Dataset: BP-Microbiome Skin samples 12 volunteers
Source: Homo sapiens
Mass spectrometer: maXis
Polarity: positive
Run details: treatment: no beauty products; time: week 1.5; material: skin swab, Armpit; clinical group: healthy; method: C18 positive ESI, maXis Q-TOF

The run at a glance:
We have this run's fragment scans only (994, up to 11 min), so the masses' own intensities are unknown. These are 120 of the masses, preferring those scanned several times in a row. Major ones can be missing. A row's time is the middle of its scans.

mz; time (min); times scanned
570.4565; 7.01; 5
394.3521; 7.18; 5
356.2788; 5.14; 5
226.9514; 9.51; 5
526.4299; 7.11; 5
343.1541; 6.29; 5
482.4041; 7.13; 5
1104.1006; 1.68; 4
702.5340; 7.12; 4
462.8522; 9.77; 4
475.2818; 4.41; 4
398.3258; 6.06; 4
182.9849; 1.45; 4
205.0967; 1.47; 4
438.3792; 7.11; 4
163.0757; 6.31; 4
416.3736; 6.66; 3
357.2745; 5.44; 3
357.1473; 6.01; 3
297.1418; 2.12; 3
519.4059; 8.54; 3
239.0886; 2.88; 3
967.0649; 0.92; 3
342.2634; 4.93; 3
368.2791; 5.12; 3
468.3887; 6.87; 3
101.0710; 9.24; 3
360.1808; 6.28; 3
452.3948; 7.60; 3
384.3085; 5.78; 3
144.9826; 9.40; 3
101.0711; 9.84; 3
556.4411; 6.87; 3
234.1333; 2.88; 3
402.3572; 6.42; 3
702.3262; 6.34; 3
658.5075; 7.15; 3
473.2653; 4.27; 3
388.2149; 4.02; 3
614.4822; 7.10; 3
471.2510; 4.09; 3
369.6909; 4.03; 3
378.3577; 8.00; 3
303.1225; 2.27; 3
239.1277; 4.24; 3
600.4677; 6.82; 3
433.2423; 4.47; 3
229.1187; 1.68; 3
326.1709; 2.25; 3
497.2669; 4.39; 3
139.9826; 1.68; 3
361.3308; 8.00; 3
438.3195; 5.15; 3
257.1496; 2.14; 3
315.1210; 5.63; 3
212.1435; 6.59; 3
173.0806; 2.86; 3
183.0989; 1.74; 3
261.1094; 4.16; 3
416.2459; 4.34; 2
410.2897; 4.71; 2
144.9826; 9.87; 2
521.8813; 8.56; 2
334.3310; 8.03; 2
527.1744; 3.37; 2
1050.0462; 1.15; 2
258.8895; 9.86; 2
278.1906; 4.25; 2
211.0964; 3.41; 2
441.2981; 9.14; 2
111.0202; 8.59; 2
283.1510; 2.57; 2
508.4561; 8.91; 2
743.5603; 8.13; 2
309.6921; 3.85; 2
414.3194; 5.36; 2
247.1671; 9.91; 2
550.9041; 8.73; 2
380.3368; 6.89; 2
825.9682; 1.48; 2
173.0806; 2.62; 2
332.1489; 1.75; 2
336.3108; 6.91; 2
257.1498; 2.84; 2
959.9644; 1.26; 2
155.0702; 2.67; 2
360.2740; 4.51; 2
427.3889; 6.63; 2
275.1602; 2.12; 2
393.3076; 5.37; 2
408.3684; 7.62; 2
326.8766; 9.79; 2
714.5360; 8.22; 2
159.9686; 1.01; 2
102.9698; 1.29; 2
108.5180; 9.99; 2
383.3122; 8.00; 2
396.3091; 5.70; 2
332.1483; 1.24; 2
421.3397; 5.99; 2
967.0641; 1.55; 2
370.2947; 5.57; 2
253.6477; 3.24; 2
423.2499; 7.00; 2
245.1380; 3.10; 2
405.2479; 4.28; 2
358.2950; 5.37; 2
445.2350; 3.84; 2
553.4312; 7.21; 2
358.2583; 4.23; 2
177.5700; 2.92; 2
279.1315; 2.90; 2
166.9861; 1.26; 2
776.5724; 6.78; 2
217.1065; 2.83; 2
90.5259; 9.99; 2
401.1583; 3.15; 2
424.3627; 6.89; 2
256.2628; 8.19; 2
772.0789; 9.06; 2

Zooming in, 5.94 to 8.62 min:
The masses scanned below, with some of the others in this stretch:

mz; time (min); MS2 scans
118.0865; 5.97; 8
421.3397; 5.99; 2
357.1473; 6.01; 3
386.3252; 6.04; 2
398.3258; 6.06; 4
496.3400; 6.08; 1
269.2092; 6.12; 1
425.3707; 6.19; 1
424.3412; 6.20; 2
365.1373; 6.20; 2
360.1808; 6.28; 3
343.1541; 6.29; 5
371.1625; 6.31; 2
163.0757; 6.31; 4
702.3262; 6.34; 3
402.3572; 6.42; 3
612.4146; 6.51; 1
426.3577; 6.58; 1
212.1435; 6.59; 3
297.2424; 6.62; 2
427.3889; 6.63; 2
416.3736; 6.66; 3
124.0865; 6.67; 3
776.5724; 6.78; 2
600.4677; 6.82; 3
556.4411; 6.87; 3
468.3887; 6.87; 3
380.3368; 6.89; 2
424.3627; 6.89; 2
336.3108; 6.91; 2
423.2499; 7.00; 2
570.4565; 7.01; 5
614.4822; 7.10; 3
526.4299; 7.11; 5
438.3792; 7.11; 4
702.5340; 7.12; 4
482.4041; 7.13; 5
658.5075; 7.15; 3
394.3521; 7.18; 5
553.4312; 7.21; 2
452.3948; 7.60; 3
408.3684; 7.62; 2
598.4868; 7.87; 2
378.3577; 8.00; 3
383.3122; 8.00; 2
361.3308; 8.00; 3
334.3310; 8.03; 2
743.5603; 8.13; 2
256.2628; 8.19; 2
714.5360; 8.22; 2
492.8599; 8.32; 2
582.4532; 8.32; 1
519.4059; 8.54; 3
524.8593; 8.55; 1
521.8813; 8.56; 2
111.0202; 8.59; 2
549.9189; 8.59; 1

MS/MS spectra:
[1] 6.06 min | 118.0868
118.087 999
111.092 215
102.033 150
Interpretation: Tentative composition C5H12NO2+. A better scan would help confirm this.

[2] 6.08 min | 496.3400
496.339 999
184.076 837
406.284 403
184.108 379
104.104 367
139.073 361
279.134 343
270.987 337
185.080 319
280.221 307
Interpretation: Tentative composition C24H51NO7P+.

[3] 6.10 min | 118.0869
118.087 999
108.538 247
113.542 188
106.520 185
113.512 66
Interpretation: Tentative composition C5H12NO2+. A better scan would help confirm this.

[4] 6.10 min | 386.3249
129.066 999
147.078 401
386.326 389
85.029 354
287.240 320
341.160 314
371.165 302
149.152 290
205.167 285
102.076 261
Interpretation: Tentative composition C22H44NO4+. A better scan would help confirm this. Much of the strong signal is not assigned to this ion.

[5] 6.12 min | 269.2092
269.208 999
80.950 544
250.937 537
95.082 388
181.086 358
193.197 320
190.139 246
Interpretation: Tentative composition C16H29O3+. A better scan would help confirm this. Much of the strong signal is not assigned to this ion.

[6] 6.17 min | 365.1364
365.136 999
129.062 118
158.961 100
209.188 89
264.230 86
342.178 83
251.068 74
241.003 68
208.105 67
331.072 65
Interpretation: Tentative composition C20H22NaO5+. This ion alone may not settle the call.

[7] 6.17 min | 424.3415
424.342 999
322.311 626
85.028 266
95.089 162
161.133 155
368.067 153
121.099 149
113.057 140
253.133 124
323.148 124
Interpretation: Tentative composition C25H46NO4+.

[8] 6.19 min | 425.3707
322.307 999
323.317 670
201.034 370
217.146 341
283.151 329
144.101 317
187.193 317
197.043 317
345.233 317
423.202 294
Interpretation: Tentative composition C25H49N2O3+. A better scan would help confirm this.

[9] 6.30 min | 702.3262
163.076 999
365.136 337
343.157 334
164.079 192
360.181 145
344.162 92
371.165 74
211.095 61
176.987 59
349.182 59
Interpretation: Ion C40H48NO10+, likely [2M+NH4]+ of C20H22O5; structure open. This ion alone may not settle the call. (p = 0.82).
Annotated peaks:
  m/z 371.165 C25H23O3+
  m/z 365.136 C22H21O5+
  m/z 360.181 C20H26NO5+
  m/z 211.095 C11H15O4+
  m/z 163.076 C10H11O2+

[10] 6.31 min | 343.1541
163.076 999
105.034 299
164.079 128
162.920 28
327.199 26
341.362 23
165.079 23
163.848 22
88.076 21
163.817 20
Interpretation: Appears at about the same time as scan 9, and the two masses fit one molecule, C20H22O5, as [2M+NH4]+ there and [M+H]+ here. Tentatively Di(propylene glycol) dibenzoate, CC(COCC(C)OC(=O)c1ccccc1)OC(=O)c1ccccc1 (C20H22O5, [M+H]+). A better scan would help confirm this. (p = 0.55).
Annotated peaks:
  m/z 163.076 C10H11O2+
  m/z 105.034 C7H5O+
Possible structures for C20H22O5 [M+H]+ (probability):
  0.55 Di(propylene glycol) dibenzoate, CC(COCC(C)OC(=O)c1ccccc1)OC(=O)c1ccccc1
  0.07 2-(2-benzoyloxypropoxy)propyl benzoate, CC(COC(=O)c1ccccc1)OCC(C)OC(=O)c1ccccc1
  0.05 3-(3-benzoyloxypropoxy)propyl benzoate, O=C(OCCCOCCCOC(=O)c1ccccc1)c1ccccc1
  0.33 none of these

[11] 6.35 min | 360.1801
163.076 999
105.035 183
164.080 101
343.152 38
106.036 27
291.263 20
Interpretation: Appears at about the same time as scan 10, and together they fit one molecule, C20H22O5, as [M+H]+ there and [M+NH4]+ here. Likely Di(propylene glycol) dibenzoate, CC(COCC(C)OC(=O)c1ccccc1)OC(=O)c1ccccc1 or a close isomer (C20H22O5, [M+NH4]+). A better scan would help confirm this. (p = 0.78).
Annotated peaks:
  m/z 163.076 C10H11O2+
  m/z 105.035 C7H5O+
Possible structures for C20H22O5 [M+NH4]+ (probability):
  0.46 Di(propylene glycol) dibenzoate, CC(COCC(C)OC(=O)c1ccccc1)OC(=O)c1ccccc1
  0.19 2-(2-benzoyloxypropoxy)propyl benzoate, CC(COC(=O)c1ccccc1)OCC(C)OC(=O)c1ccccc1
  0.09 2-(1-benzoyloxypropan-2-yloxy)propyl benzoate, CC(COC(=O)c1ccccc1)OC(C)COC(=O)c1ccccc1
  0.08 3-(3-benzoyloxypropoxy)propyl benzoate, O=C(OCCCOCCCOC(=O)c1ccccc1)c1ccccc1
  0.18 none of these

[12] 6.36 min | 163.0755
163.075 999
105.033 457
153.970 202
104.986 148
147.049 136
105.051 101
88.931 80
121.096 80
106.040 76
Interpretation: Ion C10H11O2+, likely [M+H]+ of C10H10O2; structure open.

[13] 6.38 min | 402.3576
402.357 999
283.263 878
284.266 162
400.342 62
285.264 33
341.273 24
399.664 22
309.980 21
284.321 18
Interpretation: Tentatively 2-hexadecanoyloxyethyl-bis(2-hydroxyethyl)-methylazanium, CCCCCCCCCCCCCCCC(=O)OCC[N+](C)(CCO)CCO or a related isomer (C23H48NO4, [M]+). A better scan would help confirm this. (p = 0.64).
Annotated peaks:
  m/z 402.357 C23H48NO4+ (precursor)
  m/z 283.263 C18H35O2+

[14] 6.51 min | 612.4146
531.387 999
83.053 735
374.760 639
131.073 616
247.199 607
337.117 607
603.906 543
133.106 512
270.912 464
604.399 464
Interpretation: Tentative composition C31H59NNaO9+. This ion alone may not settle the call. Much of the strong signal is not assigned to this ion.

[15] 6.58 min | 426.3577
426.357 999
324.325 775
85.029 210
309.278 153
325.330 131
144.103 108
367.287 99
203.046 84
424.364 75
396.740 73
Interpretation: Tentative composition C25H48NO4+. (p = 0.60).
Annotated peaks:
  m/z 426.357 C25H48NO4+ (precursor)
  m/z 367.287 C22H39O4+ loss of C3H9N
  m/z 324.325 C21H42NO+
  m/z 309.278 C20H37O2+
  m/z 144.103 C7H14NO2+
  m/z 85.029 C4H5O2+

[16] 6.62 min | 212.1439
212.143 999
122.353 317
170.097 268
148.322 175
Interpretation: The ion is C15H18N+. A better scan would help confirm this.

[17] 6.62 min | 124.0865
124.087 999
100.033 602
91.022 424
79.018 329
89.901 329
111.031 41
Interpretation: Tentative composition C6H10N3+. A better scan would help confirm this.

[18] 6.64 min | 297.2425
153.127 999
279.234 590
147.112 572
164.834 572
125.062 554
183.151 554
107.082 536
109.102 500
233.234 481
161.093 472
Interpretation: Ion C18H33O3+, likely [M+H]+ of C18H32O3; structure open. Much of the strong signal is not assigned to this ion.

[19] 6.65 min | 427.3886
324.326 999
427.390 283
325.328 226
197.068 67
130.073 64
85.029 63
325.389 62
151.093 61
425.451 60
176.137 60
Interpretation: Tentative composition C25H51N2O3+. (p = 0.58).
Annotated peaks:
  m/z 427.390 C25H51N2O3+ (precursor)
  m/z 324.326 C21H42NO+
  m/z 85.029 C4H5O2+
Possible structures for C25H50N2O3 [M+H]+ (probability):
  0.30 carboxymethyl-dimethyl-[3-(octadecanoylamino)propyl]azanium, CCCCCCCCCCCCCCCCCC(=O)NCCC[N+](C)(C)CC(=O)[O-]
  0.04 CC(C)CCCCCCCCCCCCCCC(=O)NCCC[N+](C)(C)CC(=O)[O-]
  0.66 none of these

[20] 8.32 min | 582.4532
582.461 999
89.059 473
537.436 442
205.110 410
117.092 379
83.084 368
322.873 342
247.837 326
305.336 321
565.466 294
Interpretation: Tentative composition C30H64NO9+. The call may need more than this one scan. Much of the strong signal is not assigned to this ion.

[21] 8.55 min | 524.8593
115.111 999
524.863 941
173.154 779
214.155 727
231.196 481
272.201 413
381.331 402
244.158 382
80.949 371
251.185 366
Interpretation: Not annotated.

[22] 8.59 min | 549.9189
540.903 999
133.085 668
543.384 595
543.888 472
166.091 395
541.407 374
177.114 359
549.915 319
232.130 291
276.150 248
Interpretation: Unknown.

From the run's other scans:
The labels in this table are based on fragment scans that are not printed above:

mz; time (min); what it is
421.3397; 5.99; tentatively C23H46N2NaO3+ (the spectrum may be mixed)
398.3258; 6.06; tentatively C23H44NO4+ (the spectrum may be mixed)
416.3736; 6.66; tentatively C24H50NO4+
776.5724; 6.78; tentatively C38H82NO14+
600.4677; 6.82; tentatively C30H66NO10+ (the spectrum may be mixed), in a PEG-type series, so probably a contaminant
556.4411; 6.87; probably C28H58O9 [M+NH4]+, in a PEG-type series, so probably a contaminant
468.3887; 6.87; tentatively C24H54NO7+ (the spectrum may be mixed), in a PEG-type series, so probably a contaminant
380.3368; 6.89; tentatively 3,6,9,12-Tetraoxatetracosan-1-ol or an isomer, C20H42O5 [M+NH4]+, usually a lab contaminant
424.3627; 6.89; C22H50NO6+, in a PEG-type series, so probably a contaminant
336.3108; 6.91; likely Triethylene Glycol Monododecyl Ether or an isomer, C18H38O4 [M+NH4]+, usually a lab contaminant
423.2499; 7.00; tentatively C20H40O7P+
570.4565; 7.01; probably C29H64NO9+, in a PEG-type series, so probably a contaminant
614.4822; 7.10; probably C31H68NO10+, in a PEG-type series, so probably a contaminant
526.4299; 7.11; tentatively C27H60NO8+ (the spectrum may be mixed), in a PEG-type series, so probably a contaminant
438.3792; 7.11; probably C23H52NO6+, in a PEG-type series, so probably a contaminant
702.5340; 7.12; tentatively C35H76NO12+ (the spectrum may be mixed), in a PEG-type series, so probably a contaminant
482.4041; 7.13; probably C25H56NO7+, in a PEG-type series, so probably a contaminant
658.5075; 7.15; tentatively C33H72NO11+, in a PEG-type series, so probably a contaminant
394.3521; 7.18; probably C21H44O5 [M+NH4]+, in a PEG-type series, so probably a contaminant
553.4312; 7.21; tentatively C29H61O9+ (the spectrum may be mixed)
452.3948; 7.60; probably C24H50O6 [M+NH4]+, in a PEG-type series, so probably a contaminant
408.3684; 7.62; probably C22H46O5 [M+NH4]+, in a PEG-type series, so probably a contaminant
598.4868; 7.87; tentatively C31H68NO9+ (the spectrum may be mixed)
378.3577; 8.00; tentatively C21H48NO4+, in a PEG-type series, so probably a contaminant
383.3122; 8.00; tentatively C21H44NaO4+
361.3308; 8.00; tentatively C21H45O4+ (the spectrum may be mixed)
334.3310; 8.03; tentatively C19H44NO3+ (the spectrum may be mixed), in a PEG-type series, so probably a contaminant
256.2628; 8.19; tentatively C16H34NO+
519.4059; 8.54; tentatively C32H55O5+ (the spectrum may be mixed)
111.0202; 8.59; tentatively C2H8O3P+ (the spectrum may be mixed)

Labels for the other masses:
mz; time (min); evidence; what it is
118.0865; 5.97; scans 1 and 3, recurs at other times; tentatively C5H12NO2+ (perhaps background, or a peak's tail)
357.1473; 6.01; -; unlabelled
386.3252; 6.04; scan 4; tentatively C22H44NO4+ (the spectrum may be mixed)
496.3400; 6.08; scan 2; tentatively C24H51NO7P+
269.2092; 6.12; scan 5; tentatively C16H29O3+ (the spectrum may be mixed)
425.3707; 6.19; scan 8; tentatively C25H49N2O3+
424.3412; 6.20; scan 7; tentatively C25H46NO4+
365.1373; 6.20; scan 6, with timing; probably [M+Na]+ of the molecule that gives 360.1808 (likely Di(propylene glycol) dibenzoate or an isomer), usually a lab contaminant
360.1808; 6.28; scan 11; likely Di(propylene glycol) dibenzoate or an isomer, C20H22O5 [M+NH4]+, usually a lab contaminant
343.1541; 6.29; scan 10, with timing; probably [M+H]+ of the molecule that gives 360.1808 (likely Di(propylene glycol) dibenzoate or an isomer), usually a lab contaminant
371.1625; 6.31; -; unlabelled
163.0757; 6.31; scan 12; probably C10H10O2 [M+H]+
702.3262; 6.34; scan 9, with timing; probably [2M+NH4]+ of the molecule that gives 360.1808 (likely Di(propylene glycol) dibenzoate or an isomer), usually a lab contaminant
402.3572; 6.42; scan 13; tentatively 2-hexadecanoyloxyethyl-bis(2-hydroxyethyl)-methylazanium or an isomer, C23H48NO4 [M]+, usually a lab contaminant
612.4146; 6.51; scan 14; tentatively C31H59NNaO9+ (the spectrum may be mixed)
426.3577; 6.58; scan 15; tentatively C25H48NO4+
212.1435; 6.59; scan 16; probably C15H18N+
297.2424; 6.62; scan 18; probably C18H32O3 [M+H]+ (the spectrum may be mixed)
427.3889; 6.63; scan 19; tentatively C25H51N2O3+
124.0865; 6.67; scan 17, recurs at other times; tentatively C6H10N3+ (perhaps background, or a peak's tail)
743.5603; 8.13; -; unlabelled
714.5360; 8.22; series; likely a PEG-type polymer or detergent, one of a series with steps of C2H4O
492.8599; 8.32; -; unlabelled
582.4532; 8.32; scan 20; tentatively C30H64NO9+ (the spectrum may be mixed), in a PEG-type series, so probably a contaminant
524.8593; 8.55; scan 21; unlabelled
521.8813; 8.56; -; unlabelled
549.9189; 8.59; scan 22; unlabelled

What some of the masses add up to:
- At 6.28 min, 4 masses probably come from one molecule, likely Di(propylene glycol) dibenzoate or an isomer (C20H22O5), usually a lab contaminant: 360.1808 [M+NH4]+, 343.1541 [M+H]+, 365.1373 [M+Na]+ and 702.3262 [2M+NH4]+.